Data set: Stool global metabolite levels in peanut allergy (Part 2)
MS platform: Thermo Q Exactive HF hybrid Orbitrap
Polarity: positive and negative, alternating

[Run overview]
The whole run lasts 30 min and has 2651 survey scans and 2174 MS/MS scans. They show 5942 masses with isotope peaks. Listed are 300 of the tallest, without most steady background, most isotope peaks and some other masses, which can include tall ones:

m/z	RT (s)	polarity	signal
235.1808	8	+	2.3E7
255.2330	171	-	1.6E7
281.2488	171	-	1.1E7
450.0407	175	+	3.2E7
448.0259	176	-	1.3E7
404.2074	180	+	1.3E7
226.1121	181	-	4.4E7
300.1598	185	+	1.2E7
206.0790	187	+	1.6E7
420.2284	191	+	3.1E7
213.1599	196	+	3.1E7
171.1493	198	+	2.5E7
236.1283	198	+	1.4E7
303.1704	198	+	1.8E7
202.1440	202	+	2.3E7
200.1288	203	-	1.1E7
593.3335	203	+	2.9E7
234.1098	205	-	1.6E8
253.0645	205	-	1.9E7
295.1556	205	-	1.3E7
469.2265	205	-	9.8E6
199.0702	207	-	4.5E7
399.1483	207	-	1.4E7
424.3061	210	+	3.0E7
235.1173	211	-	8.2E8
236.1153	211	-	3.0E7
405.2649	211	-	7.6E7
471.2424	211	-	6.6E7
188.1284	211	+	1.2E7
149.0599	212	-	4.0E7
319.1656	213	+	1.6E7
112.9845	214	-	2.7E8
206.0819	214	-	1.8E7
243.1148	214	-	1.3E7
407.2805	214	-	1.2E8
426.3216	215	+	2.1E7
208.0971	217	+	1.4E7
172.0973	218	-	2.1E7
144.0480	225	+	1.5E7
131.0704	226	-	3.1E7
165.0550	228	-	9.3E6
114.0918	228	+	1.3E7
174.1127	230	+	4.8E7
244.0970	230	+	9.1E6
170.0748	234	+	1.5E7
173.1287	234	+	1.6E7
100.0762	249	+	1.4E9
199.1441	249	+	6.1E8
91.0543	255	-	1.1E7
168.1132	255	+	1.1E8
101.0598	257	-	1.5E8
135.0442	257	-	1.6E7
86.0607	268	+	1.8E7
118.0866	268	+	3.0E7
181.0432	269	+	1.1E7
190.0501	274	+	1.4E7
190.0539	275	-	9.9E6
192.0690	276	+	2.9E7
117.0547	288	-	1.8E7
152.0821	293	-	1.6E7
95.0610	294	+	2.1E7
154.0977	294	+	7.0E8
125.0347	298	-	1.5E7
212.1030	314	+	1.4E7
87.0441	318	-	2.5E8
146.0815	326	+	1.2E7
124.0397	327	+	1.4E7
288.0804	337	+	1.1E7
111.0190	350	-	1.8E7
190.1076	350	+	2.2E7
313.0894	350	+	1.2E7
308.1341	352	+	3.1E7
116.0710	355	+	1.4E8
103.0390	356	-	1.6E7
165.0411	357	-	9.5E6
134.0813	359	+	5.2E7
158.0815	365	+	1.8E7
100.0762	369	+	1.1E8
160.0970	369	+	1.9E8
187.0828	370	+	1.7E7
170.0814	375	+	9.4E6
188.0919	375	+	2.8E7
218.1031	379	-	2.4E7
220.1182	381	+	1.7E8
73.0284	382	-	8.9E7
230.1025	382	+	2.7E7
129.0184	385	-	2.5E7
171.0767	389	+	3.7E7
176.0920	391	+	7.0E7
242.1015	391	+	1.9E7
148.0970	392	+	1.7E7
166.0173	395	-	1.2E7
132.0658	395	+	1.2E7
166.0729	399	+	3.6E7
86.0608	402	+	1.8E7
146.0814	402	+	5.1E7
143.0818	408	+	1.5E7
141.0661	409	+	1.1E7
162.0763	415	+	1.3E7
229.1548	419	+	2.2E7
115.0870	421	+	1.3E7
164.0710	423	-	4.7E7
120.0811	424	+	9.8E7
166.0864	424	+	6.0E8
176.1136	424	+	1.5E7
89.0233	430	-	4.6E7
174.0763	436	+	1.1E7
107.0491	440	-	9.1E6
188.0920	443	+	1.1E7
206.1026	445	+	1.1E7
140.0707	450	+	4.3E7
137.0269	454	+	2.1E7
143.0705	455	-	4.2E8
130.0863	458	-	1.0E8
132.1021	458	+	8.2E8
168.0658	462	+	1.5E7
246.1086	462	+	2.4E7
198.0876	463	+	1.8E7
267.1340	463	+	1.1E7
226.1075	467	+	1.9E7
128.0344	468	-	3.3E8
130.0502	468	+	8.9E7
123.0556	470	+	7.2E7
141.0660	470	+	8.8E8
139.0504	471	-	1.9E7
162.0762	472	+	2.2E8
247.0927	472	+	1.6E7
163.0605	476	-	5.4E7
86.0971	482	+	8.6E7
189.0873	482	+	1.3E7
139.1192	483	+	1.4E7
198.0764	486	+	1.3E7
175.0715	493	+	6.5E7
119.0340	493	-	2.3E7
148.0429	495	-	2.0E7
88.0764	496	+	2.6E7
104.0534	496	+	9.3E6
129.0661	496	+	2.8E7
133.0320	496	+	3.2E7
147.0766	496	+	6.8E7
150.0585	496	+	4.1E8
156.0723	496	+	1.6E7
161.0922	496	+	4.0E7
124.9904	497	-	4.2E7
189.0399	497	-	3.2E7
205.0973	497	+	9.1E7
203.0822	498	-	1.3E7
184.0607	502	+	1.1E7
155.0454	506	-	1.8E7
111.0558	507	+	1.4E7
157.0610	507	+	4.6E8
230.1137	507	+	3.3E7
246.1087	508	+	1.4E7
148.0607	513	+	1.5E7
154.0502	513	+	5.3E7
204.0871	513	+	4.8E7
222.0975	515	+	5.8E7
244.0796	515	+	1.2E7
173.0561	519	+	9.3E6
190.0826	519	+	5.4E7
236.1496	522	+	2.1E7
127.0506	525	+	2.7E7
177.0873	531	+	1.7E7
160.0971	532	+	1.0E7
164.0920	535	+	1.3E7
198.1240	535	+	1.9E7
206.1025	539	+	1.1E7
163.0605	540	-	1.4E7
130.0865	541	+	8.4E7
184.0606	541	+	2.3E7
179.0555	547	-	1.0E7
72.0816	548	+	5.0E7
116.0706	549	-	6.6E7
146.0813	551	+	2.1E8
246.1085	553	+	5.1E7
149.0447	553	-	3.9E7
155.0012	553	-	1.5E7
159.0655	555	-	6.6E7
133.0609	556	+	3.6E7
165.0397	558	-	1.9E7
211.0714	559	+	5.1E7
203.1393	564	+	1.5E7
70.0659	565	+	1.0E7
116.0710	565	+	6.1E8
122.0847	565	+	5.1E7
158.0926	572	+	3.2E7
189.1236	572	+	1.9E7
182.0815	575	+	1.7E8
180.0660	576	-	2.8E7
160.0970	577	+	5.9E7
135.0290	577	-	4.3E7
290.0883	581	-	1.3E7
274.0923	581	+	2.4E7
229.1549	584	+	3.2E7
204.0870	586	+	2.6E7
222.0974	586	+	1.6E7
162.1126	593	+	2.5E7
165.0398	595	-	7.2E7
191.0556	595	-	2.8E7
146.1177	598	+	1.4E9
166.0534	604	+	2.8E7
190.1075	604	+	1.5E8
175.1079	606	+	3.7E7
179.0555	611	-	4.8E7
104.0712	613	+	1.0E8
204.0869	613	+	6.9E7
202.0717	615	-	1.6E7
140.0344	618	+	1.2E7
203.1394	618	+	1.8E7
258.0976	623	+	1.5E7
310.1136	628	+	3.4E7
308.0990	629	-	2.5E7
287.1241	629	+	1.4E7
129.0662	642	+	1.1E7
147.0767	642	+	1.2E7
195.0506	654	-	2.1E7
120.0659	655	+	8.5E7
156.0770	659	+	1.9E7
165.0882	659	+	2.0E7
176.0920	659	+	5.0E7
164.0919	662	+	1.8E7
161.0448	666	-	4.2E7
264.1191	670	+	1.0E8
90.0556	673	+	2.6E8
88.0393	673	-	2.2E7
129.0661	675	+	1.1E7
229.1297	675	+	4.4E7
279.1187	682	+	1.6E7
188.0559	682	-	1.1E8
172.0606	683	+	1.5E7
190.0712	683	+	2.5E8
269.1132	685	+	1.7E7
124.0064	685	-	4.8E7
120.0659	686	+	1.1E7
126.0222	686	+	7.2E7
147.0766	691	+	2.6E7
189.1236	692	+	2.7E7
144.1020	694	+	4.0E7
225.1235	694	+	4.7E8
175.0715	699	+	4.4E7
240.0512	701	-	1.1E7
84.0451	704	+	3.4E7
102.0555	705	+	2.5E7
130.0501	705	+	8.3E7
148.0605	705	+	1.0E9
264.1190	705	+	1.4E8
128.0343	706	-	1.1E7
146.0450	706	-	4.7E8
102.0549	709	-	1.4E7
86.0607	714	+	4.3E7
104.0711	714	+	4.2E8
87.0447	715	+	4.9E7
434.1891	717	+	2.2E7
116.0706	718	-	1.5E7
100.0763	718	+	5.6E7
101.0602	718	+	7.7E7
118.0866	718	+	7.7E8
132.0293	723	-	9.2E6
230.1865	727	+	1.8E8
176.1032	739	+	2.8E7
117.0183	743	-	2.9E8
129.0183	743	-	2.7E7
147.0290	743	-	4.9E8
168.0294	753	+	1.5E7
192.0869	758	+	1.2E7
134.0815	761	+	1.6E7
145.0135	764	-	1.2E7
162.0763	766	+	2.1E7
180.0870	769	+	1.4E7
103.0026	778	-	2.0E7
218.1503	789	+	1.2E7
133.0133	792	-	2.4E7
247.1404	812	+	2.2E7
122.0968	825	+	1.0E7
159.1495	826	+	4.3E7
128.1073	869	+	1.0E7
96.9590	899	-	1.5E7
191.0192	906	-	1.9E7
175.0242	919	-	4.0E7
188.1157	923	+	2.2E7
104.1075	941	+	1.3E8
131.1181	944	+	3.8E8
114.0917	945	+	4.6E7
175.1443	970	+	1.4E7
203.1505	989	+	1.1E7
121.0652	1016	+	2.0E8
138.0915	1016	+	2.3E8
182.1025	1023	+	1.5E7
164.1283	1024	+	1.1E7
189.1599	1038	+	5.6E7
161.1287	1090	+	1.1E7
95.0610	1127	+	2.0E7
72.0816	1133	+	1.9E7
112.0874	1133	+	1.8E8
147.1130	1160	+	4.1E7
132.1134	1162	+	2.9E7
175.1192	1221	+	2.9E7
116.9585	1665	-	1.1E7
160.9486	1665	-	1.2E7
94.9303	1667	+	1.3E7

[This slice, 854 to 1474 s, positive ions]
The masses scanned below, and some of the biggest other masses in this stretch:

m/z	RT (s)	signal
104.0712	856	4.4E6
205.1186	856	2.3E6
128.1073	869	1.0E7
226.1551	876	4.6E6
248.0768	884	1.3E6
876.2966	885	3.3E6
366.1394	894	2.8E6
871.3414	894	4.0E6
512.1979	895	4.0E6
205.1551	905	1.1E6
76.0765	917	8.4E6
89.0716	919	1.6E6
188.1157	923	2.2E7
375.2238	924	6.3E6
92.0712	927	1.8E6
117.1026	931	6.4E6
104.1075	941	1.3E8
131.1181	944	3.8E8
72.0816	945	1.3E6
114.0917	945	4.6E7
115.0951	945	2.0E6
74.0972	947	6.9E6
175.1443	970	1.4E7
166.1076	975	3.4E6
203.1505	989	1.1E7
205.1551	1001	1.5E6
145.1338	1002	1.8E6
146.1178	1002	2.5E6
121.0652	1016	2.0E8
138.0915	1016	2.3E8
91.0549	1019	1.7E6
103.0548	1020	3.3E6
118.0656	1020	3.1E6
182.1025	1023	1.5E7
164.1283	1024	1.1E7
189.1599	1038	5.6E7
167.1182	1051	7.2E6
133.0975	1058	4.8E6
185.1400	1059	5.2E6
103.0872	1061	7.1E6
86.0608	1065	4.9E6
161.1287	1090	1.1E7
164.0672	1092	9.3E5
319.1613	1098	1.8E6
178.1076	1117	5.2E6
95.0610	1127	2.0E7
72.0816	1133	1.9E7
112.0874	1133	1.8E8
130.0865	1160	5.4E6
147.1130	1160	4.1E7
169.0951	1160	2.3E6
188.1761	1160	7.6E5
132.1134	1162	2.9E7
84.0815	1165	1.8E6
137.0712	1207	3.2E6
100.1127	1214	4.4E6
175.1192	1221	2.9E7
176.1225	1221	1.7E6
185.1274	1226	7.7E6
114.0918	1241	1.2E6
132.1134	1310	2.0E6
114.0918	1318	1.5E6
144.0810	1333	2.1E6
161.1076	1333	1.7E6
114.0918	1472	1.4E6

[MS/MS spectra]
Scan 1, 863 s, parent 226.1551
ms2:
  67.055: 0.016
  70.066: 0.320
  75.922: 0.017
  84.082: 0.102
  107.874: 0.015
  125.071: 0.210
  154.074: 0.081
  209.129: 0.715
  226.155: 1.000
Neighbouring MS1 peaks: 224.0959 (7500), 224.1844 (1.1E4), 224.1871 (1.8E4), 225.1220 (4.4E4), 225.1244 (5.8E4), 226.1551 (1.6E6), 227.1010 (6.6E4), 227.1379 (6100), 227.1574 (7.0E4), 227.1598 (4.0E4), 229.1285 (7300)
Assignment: C11H20N3O2+; most likely C11H19N3O2 as [M+H]+. No structure assigned. Confidence 0.82.
Peak formulas, by exact mass:
  226.155 C11H20N3O2+ (precursor)
  209.129 C11H17N2O2+ (NH3 lost)
  154.074 C7H10N2O2+•
  125.071 C6H9N2O+
  84.082 C5H10N+
  70.066 C4H8N+

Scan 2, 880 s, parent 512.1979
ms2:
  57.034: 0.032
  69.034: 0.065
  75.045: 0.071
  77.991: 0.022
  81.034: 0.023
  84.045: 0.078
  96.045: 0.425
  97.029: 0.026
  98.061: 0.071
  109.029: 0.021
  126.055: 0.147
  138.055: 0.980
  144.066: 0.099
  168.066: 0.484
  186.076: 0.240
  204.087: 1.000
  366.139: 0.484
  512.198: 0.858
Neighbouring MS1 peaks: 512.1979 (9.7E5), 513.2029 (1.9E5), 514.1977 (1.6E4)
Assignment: The ion is C20H34NO14+. Confidence 1.00.
Peak formulas, by exact mass:
  512.198 C20H34NO14+ (precursor)
  366.139 C14H24NO10+
  204.087 C8H14NO5+
  186.076 C8H12NO4+
  168.066 C8H10NO3+
  144.066 C6H10NO3+
  138.055 C7H8NO2+
  126.055 C6H8NO2+
  98.061 C5H8NO+
  96.045 C5H6NO+
  84.045 C4H6NO+
  75.045 C3H7O2+
  69.034 C4H5O+

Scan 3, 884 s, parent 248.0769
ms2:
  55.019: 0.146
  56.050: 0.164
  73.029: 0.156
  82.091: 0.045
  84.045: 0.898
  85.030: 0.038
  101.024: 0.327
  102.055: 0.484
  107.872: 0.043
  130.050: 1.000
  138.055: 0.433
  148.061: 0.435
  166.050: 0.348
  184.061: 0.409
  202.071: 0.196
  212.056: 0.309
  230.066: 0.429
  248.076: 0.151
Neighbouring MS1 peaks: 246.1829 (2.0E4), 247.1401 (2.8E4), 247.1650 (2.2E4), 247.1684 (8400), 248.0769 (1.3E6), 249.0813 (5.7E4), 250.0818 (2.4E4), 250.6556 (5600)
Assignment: [M+H]+ of C9H13NO7; best candidate, uncertain: N(2)-Succinylglutamate, O=C(O)CCC(=O)NC(CCC(=O)O)C(=O)O. Confidence 0.63.
Structure candidates for C9H13NO7 [M+H]+, most likely first:
  N(2)-Succinylglutamate, O=C(O)CCC(=O)NC(CCC(=O)O)C(=O)O, p=0.63
  other, p=0.37
Peak formulas, by exact mass:
  248.076 C9H14NO7+ (precursor)
  230.066 C9H12NO6+ (H2O lost)
  212.056 C9H10NO5+ (2 H2O lost)
  202.071 C8H12NO5+ (CH2O2 lost)
  184.061 C8H10NO4+ (CH2O2 + H2O lost)
  166.050 C8H8NO3+
  148.061 C5H10NO4+
  138.055 C7H8NO2+
  130.050 C5H8NO3+
  102.055 C4H8NO2+
  101.024 C4H5O3+
  84.045 C4H6NO+
  73.029 C3H5O2+
  56.050 C3H6N+
  55.019 C3H3O+

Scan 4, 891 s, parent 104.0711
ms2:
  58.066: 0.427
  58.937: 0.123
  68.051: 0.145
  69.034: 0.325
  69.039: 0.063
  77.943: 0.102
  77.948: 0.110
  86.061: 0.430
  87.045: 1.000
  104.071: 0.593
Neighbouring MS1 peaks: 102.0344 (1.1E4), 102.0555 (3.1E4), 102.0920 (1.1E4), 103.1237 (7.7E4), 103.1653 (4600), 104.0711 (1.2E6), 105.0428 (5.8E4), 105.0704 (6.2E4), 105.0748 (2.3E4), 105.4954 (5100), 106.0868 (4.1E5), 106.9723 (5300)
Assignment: C4H10NO2+; most likely C4H9NO2 as [M+H]+. No structure assigned. Confidence 0.93.
Structure candidates for C4H9NO2 [M+H]+, most likely first:
  gamma-Aminobutyric acid, NCCCC(=O)O, p=0.36
  other, p=0.64
Peak formulas, by exact mass:
  104.071 C4H10NO2+ (precursor)
  87.045 C4H7O2+ (NH3 lost)
  86.061 C4H8NO+ (H2O lost)
  69.034 C4H5O+ (H2O + NH3 lost)
  68.051 C4H6N+ (2 H2O lost)
  58.066 C3H8N+ (CH2O2 lost)

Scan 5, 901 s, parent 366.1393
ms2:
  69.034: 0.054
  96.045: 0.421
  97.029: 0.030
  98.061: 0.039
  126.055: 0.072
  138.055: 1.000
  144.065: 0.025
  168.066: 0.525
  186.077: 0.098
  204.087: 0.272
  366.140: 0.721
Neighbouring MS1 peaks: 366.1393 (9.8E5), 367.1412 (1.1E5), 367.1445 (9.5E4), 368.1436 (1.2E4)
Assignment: This mass peaks at the same time as that of scan 2, whose fragments include this mass, so it may be a piece formed before the scan. Without that clue: The ion is C14H24NO10+. Confidence 1.00.
Peak formulas, by exact mass:
  366.140 C14H24NO10+ (precursor)
  204.087 C8H14NO5+
  186.077 C8H12NO4+
  168.066 C8H10NO3+
  138.055 C7H8NO2+
  126.055 C6H8NO2+
  96.045 C5H6NO+
  69.034 C4H5O+

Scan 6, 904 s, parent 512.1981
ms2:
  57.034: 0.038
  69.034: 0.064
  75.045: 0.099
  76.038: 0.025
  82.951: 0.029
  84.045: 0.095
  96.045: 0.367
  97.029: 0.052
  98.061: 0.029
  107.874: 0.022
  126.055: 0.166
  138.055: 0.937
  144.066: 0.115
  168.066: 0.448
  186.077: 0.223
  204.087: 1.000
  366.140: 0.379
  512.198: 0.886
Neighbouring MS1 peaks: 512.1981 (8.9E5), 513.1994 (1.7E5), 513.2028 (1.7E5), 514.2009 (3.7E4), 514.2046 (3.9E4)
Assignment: The ion is C20H34NO14+. Confidence 1.00.
Peak formulas, by exact mass:
  512.198 C20H34NO14+ (precursor)
  366.140 C14H24NO10+
  204.087 C8H14NO5+
  186.077 C8H12NO4+
  168.066 C8H10NO3+
  144.066 C6H10NO3+
  138.055 C7H8NO2+
  126.055 C6H8NO2+
  97.029 C5H5O2+
  96.045 C5H6NO+
  84.045 C4H6NO+
  75.045 C3H7O2+
  69.034 C4H5O+

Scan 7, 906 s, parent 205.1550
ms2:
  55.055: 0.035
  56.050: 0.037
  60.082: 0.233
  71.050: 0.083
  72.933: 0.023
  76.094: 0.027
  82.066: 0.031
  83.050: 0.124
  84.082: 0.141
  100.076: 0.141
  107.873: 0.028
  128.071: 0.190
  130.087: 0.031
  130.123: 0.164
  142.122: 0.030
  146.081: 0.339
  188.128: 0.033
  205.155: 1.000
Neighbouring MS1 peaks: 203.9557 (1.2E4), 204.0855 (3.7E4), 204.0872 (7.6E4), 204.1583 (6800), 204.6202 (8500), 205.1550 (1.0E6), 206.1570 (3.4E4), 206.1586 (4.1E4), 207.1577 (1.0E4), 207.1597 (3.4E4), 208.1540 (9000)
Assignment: The ion is C9H21N2O3+. Confidence 1.00.
Peak formulas, by exact mass:
  205.155 C9H21N2O3+ (precursor)
  188.128 C9H18NO3+ (NH3 lost)
  146.081 C6H12NO3+ (C3H9N lost)
  142.122 C8H16NO+ (CH5NO2 lost)
  130.123 C7H16NO+ (C2H5NO2 lost)
  130.087 C6H12NO2+ (C3H9NO lost)
  128.071 C6H10NO2+
  100.076 C5H10NO+
  84.082 C5H10N+
  83.050 C5H7O+
  82.066 C5H8N+
  71.050 C4H7O+
  60.082 C3H10N+
  56.050 C3H6N+
  55.055 C4H7+

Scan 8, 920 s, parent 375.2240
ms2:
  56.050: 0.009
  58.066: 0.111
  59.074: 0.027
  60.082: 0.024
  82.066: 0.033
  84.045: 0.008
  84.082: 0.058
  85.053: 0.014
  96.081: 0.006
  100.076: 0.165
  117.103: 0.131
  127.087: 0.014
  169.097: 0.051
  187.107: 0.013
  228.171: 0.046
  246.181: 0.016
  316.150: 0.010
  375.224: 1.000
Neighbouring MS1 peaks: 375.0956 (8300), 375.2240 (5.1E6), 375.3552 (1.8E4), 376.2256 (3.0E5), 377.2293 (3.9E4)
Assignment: Ion formula probably C16H31N4O6+. Confidence 0.53.
Peak formulas, by exact mass:
  375.224 C16H31N4O6+ (precursor)
  316.150 C13H22N3O6+ (C3H9N lost)
  246.181 C11H24N3O3+
  228.171 C11H22N3O2+
  187.107 C8H15N2O3+
  169.097 C8H13N2O2+
  127.087 C6H11N2O+
  117.103 C5H13N2O+
  100.076 C5H10NO+
  84.082 C5H10N+
  84.045 C4H6NO+
  82.066 C5H8N+
  60.082 C3H10N+
  58.066 C3H8N+
  56.050 C3H6N+

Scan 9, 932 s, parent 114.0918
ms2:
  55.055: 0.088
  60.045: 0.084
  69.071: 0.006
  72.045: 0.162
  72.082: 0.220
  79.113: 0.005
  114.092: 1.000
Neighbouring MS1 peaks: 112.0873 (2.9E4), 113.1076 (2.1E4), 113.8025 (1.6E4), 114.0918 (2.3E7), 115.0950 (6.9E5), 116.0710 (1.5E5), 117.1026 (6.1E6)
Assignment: C6H12NO+; most likely C6H11NO as [M+H]+. No structure assigned. Confidence 0.84.
Structure candidates, most likely first:
  N-acetylpyrrolidine, CC(=O)N1CCCC1 as [M+H]+, p=0.06
  N-(4-hydroxybutyl)acetamide, CC(=O)NCCCCO as [M+H-H2O]+, p=0.04
  other, p=0.90
Peak formulas, by exact mass:
  114.092 C6H12NO+ (precursor)
  72.082 C4H10N+ (C2H2O lost)
  72.045 C3H6NO+ (C3H6 lost)
  60.045 C2H6NO+ (C4H6 lost)
  55.055 C4H7+ (C2H5NO lost)

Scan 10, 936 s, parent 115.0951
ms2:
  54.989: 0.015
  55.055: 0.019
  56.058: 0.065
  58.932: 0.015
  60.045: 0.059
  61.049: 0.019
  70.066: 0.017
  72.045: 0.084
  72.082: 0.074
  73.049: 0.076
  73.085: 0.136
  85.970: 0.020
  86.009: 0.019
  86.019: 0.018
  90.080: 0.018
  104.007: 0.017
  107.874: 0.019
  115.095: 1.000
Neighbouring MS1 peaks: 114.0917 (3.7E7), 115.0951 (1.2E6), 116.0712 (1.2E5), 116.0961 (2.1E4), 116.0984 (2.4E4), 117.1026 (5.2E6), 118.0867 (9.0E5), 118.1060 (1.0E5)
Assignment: The ion is C6H12NO+. The selected precursor is its M+1 isotope peak.

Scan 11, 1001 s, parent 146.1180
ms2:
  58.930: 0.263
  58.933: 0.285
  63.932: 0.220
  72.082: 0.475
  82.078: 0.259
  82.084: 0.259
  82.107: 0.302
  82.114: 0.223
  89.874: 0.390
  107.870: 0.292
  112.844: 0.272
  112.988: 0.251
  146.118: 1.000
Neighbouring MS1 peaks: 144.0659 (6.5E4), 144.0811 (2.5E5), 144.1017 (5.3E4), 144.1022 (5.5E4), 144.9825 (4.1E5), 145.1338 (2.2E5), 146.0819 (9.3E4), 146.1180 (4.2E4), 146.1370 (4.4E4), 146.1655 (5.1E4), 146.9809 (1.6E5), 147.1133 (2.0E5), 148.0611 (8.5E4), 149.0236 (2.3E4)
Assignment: Ion formula probably C7H16NO2+. Some main peaks are unassigned, so the spectrum may be mixed. The spectrum may be mixed.

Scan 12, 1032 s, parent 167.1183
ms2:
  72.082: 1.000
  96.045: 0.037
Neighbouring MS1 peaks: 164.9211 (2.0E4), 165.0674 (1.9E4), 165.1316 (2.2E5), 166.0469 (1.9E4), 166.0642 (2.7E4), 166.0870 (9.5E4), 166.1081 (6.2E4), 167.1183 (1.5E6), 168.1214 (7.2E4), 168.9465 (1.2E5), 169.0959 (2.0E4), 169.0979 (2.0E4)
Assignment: C9H15N2O+; most likely C9H14N2O as [M+H]+. No structure assigned. Confidence 0.91.
Peak formulas, by exact mass:
  72.082 C4H10N+ (C5H5NO lost)

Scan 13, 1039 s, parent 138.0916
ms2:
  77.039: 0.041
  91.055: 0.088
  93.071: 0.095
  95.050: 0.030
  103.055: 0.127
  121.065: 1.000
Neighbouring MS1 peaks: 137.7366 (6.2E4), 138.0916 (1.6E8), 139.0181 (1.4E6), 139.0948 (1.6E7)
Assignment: The ion is C8H12NO+. Confidence 1.00. Class: Benzene and substituted derivatives.
Peak formulas, by exact mass:
  121.065 C8H9O+ (NH3 lost)
  103.055 C8H7+ (H2O + NH3 lost)
  93.071 C7H9+ (CH3NO lost)
  91.055 C7H7+ (CH5NO lost)
  77.039 C6H5+ (C2H7NO lost)

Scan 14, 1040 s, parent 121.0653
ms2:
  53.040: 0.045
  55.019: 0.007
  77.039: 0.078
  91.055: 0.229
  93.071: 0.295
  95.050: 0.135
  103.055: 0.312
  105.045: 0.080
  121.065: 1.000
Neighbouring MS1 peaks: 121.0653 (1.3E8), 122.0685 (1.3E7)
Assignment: Elutes with scan 13, and together they fit one molecule, C8H8O, as [M+NH4]+ there and [M+H]+ here. That would make the ion C8H9O+.
Peak formulas, by exact mass:
  121.065 C8H9O+ (precursor)
  103.055 C8H7+ (H2O lost)
  95.050 C6H7O+ (C2H2 lost)
  93.071 C7H9+ (CO lost)
  91.055 C7H7+ (CH2O lost)
  77.039 C6H5+ (C2H4O lost)
  53.040 C4H5+ (C4H4O lost)

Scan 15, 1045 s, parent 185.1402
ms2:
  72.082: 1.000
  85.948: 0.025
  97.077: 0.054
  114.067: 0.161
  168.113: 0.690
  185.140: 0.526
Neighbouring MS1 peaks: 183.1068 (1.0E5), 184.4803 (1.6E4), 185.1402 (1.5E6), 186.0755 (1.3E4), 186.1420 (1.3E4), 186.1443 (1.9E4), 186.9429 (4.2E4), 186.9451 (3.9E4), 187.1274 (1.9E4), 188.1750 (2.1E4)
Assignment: C8H17N4O+; most likely C8H16N4O as [M+H]+. No structure assigned. Confidence 0.94.
Peak formulas, by exact mass:
  185.140 C8H17N4O+ (precursor)
  168.113 C8H14N3O+ (NH3 lost)
  114.067 C4H8N3O+ (C4H9N lost)
  97.077 C5H9N2+ (C3H8N2O lost)
  72.082 C4H10N+

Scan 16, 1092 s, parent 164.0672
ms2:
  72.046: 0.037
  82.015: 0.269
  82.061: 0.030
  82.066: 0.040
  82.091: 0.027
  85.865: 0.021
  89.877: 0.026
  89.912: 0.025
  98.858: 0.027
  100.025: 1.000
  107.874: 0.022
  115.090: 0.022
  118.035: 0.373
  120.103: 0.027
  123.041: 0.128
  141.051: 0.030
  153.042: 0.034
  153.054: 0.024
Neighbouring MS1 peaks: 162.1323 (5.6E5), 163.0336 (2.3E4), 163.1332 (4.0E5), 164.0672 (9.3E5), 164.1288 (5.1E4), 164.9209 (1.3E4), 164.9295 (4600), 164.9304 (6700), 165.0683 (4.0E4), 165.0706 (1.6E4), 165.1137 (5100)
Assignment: Likely magnesium adduct ion: MgC6H10N3O+. Confidence 0.56.

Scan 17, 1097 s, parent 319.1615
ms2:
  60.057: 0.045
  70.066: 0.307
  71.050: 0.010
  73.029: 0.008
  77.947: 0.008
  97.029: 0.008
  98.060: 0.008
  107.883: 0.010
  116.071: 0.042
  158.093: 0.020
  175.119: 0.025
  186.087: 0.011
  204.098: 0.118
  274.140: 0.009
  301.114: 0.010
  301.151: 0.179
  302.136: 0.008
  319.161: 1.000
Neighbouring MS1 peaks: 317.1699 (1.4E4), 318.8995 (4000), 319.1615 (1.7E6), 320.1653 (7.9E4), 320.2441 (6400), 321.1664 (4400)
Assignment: C12H23N4O6+; most likely C12H22N4O6 as [M+H]+. No structure assigned. Confidence 0.81.
Structure candidates for C12H22N4O6 [M+H]+, most likely first:
  Imidazolone A, NC(CCCN=C1NC(=O)C(CC(O)C(O)CO)N1)C(=O)O, p=0.12
  NC1=NC(CC(O)C(O)CO)C(=O)N1CCCC(N)C(=O)O, p=0.10
  NC(CCCN=C1NC(C(=O)O)CC(C(O)CO)N1)C(=O)O (in silico), p=0.03
  NC(CCCN=C1NCC(C(=O)C(O)C(O)CO)N1)C(=O)O (in silico), p=0.03
  other, p=0.72
Peak formulas, by exact mass:
  319.161 C12H23N4O6+ (precursor)
  301.151 C12H21N4O5+ (H2O lost)
  204.098 C7H14N3O4+
  175.119 C6H15N4O2+
  158.093 C6H12N3O2+
  116.071 C5H10NO2+
  70.066 C4H8N+

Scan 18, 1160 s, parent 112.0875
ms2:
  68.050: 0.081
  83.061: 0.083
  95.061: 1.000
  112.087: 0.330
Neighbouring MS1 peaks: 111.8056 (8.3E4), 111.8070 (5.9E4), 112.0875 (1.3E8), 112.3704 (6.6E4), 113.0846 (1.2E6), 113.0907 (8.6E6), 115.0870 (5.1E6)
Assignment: [M+H]+ of C5H9N3: Histamine, NCCc1c[nH]cn1, or an isomer much like it. Confidence 0.93.
Structure candidates for C5H9N3 [M+H]+, most likely first:
  Histamine, NCCc1c[nH]cn1, p=0.48
  other, p=0.52
Peak formulas, by exact mass:
  112.087 C5H10N3+ (precursor)
  95.061 C5H7N2+ (NH3 lost)
  83.061 C4H7N2+ (CH3N lost)
  68.050 C4H6N+ (CH4N2 lost)

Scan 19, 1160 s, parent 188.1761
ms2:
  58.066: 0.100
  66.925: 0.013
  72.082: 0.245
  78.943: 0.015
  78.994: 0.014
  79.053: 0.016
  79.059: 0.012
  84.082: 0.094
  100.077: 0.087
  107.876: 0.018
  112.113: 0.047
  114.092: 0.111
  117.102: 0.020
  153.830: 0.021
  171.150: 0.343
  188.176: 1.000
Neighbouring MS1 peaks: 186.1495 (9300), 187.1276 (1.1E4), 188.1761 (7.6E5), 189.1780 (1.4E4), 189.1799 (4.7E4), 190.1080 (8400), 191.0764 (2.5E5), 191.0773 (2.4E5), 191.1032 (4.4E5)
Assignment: Putatively N8-Acetylspermidine (C9H21N3O, [M+H]+): CC(=O)NCCCCNCCCN The isomer N1-Acetylspermidine (CC(=O)NCCCNCCCCN) fits about as well.
Peak formulas, by exact mass:
  188.176 C9H22N3O+ (precursor)
  171.150 C9H19N2O+ (NH3 lost)
  114.092 C6H12NO+ (C3H10N2 lost)
  112.113 C7H14N+ (C2H8N2O lost)
  100.077 C5H10NO+ (C4H12N2 lost)
  84.082 C5H10N+
  72.082 C4H10N+
  58.066 C3H8N+

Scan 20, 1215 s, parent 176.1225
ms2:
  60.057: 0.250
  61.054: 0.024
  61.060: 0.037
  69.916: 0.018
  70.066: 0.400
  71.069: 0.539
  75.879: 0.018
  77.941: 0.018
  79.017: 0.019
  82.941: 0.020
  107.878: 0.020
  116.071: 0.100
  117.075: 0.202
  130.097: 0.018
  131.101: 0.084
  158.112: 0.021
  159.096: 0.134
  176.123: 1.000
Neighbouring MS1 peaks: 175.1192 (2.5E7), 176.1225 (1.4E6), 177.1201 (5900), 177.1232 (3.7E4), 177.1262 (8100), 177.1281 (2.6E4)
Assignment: Mass differences fit NH3 to 159.096, CH3NO to 131.101. Low-mass fragments fit 70.066 C4H8N+. Possible markers: 70.066 (proline immonium). No formula scored well. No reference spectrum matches.

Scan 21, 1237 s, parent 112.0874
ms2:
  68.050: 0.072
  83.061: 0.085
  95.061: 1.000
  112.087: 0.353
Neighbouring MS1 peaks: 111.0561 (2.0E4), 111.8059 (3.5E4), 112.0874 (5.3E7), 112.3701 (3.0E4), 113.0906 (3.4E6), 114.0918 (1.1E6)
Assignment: [M+H]+ of C5H9N3: Histamine, NCCc1c[nH]cn1, or an isomer much like it. Confidence 0.93.
Structure candidates for C5H9N3 [M+H]+, most likely first:
  Histamine, NCCc1c[nH]cn1, p=0.48
  other, p=0.52
Peak formulas, by exact mass:
  112.087 C5H10N3+ (precursor)
  95.061 C5H7N2+ (NH3 lost)
  83.061 C4H7N2+ (CH3N lost)
  68.050 C4H6N+ (CH4N2 lost)

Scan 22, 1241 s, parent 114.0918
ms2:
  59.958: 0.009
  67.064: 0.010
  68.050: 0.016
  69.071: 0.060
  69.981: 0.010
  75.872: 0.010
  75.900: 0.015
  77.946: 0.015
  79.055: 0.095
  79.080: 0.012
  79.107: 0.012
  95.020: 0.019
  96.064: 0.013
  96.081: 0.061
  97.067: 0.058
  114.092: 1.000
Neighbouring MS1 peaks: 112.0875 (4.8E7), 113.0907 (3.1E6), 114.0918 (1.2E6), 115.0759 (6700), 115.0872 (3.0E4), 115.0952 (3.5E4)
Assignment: Ion formula probably C6H12NO+. Possibly formed in the source. Confidence 0.55.
Peak formulas, by exact mass:
  114.092 C6H12NO+ (precursor)
  96.081 C6H10N+ (H2O lost)
  79.055 C6H7+ (H2O + NH3 lost)
  69.071 C5H9+ (CH3NO lost)
  68.050 C4H6N+ (C2H6O lost)

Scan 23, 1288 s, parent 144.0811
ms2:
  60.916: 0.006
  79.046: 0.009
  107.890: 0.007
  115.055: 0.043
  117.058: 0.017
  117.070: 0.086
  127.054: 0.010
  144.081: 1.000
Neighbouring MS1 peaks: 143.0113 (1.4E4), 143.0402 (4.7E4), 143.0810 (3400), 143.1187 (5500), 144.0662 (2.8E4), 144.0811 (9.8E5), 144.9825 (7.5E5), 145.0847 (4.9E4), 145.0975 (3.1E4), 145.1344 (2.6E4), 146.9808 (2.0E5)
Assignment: The ion is C10H10N+. Confidence 1.00.
Peak formulas, by exact mass:
  144.081 C10H10N+ (precursor)
  127.054 C10H7+ (NH3 lost)
  117.070 C9H9+ (HCN lost)
  117.058 C8H7N+•
  115.055 C9H7+ (CH3N lost)

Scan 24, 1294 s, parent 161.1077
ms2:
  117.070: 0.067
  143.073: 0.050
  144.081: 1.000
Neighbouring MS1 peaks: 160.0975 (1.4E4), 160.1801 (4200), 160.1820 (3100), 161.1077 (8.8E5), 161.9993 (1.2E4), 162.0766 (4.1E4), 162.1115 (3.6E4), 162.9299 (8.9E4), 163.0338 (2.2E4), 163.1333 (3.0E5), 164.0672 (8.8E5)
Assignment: C10H13N2+; most likely C10H12N2 as [M+H]+. No structure assigned. Confidence 0.96.
Structure candidates for C10H12N2 [M+H]+, most likely first:
  Tryptamine, NCCc1c[nH]c2ccccc12, p=0.20
  other, p=0.80
Peak formulas, by exact mass:
  144.081 C10H10N+ (NH3 lost)
  117.070 C9H9+ (CH4N2 lost)

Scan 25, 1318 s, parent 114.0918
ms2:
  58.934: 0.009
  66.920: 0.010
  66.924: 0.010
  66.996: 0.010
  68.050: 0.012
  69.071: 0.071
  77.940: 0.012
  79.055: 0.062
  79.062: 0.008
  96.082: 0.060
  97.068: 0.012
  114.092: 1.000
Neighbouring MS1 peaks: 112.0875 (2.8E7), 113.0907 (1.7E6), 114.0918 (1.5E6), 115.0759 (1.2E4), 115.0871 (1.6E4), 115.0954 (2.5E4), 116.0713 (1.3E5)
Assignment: C6H12NO+; most likely C6H11NO as [M+H]+. No structure assigned. Confidence 0.87.
Structure candidates for C6H11NO [M+H]+, most likely first:
  Caprolactam, OC1=NCCCCC1, p=0.35
  other, p=0.65
Peak formulas, by exact mass:
  114.092 C6H12NO+ (precursor)
  96.082 C6H10N+ (H2O lost)
  79.055 C6H7+ (H2O + NH3 lost)
  69.071 C5H9+ (CH3NO lost)
  68.050 C4H6N+ (C2H6O lost)

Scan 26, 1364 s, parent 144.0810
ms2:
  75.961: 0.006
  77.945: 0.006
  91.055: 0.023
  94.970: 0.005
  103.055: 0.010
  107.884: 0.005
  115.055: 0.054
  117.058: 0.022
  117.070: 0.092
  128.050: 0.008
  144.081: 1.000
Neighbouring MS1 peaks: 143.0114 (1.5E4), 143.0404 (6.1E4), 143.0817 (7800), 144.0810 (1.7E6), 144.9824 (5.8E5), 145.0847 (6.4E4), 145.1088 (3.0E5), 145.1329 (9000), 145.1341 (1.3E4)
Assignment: This mass peaks at the same time as that of scan 24, and the two masses fit one molecule, C10H12N2, as [M+H]+ there and [M+H-NH3]+ here. That would make the ion C10H10N+.
Peak formulas, by exact mass:
  144.081 C10H10N+ (precursor)
  128.050 C9H6N+ (CH4 lost)
  117.070 C9H9+ (HCN lost)
  117.058 C8H7N+•
  115.055 C9H7+ (CH3N lost)
  103.055 C8H7+ (C2H3N lost)
  91.055 C7H7+ (C3H3N lost)

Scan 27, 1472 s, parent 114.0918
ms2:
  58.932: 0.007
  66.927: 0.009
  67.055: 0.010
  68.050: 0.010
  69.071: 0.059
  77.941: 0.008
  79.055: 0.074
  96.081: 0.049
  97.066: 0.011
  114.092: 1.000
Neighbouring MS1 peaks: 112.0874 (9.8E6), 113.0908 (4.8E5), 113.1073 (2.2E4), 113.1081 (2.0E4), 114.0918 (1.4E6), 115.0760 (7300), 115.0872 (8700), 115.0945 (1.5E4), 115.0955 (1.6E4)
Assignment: C6H12NO+; most likely C6H11NO as [M+H]+. No structure assigned. Confidence 0.88.
Structure candidates for C6H11NO [M+H]+, most likely first:
  Caprolactam, OC1=NCCCCC1, p=0.35
  other, p=0.65
Peak formulas, by exact mass:
  114.092 C6H12NO+ (precursor)
  97.066 C6H9O+ (NH3 lost)
  96.081 C6H10N+ (H2O lost)
  79.055 C6H7+ (H2O + NH3 lost)
  69.071 C5H9+ (CH3NO lost)
  68.050 C4H6N+ (C2H6O lost)
  67.055 C5H7+ (CH5NO lost)

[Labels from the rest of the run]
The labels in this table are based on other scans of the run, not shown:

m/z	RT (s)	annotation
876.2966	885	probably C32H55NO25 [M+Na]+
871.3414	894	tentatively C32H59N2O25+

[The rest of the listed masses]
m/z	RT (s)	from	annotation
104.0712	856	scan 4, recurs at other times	probably C4H9NO2 [M+H]+ (perhaps background, or a peak's tail)
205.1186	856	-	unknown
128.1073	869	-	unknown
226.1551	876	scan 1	probably C11H19N3O2 [M+H]+
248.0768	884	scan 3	tentatively N(2)-Succinylglutamate, C9H13NO7 [M+H]+
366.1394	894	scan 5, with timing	C14H24NO10+, probably an in-source fragment of the molecule that gives 512.1979 (C20H34NO14+)
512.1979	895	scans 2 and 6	C20H34NO14+
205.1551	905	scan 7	C9H21N2O3+
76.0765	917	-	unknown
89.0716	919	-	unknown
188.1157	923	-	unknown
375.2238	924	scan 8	tentatively C16H31N4O6+
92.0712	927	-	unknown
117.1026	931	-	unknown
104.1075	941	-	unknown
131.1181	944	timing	probably [M+NH4]+ of the molecule that gives 114.0917 (C6H11NO)
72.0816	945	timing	probably an in-source fragment of the molecule that gives 114.0917 (C6H11NO)
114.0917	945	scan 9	probably C6H11NO [M+H]+
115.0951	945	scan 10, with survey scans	probably an isotope peak of 114.0917
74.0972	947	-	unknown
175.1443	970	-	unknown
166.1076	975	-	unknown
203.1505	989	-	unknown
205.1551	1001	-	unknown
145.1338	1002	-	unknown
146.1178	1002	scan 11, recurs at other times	tentatively C7H16NO2+ (the spectrum may be mixed) (perhaps background, or a peak's tail)
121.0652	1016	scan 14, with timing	probably [M+H]+ of the molecule that gives 138.0915 (C8H8O)
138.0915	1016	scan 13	C8H12NO+, which with 121.0652 and 103.0548 fits [M+NH4]+ of C8H8O
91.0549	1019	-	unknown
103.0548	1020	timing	probably [M+H-H2O]+ of the molecule that gives 138.0915 (C8H8O)
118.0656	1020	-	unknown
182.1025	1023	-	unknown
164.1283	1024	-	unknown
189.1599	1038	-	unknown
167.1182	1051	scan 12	probably C9H14N2O [M+H]+
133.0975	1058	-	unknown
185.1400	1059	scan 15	probably C8H16N4O [M+H]+
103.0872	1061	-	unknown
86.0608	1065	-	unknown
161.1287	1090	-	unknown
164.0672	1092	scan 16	probably a magnesium adduct ion
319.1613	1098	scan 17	probably C12H22N4O6 [M+H]+
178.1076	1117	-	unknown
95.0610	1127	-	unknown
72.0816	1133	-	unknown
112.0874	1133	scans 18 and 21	Histamine or an isomer, C5H9N3 [M+H]+
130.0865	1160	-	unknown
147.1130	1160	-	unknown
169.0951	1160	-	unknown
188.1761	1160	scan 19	putatively N8-Acetylspermidine or an isomer, C9H21N3O [M+H]+
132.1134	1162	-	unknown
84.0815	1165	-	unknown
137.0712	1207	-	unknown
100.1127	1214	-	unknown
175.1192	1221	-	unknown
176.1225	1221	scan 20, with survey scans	probably an isotope peak of 175.1192
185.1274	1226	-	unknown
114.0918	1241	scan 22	tentatively C6H12NO+
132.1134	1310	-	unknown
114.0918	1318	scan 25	probably C6H11NO [M+H]+
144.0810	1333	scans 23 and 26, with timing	probably [M+H-NH3]+ of the molecule that gives 161.1076 (C10H12N2)
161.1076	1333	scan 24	probably C10H12N2 [M+H]+
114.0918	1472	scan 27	probably C6H11NO [M+H]+

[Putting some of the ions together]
- At 945 s, 3 masses probably come from one molecule, C6H11NO: 114.0917 [M+H]+, 131.1181 [M+NH4]+ and 72.0816 fragment.
- At 1016 s, 3 masses probably come from one molecule, C8H8O: 138.0915 [M+NH4]+, 121.0652 [M+H]+ and 103.0548 [M+H-H2O]+.
- At 1333 s, 2 masses probably come from one molecule, C10H12N2: 161.1076 [M+H]+ and 144.0810 [M+H-NH3]+.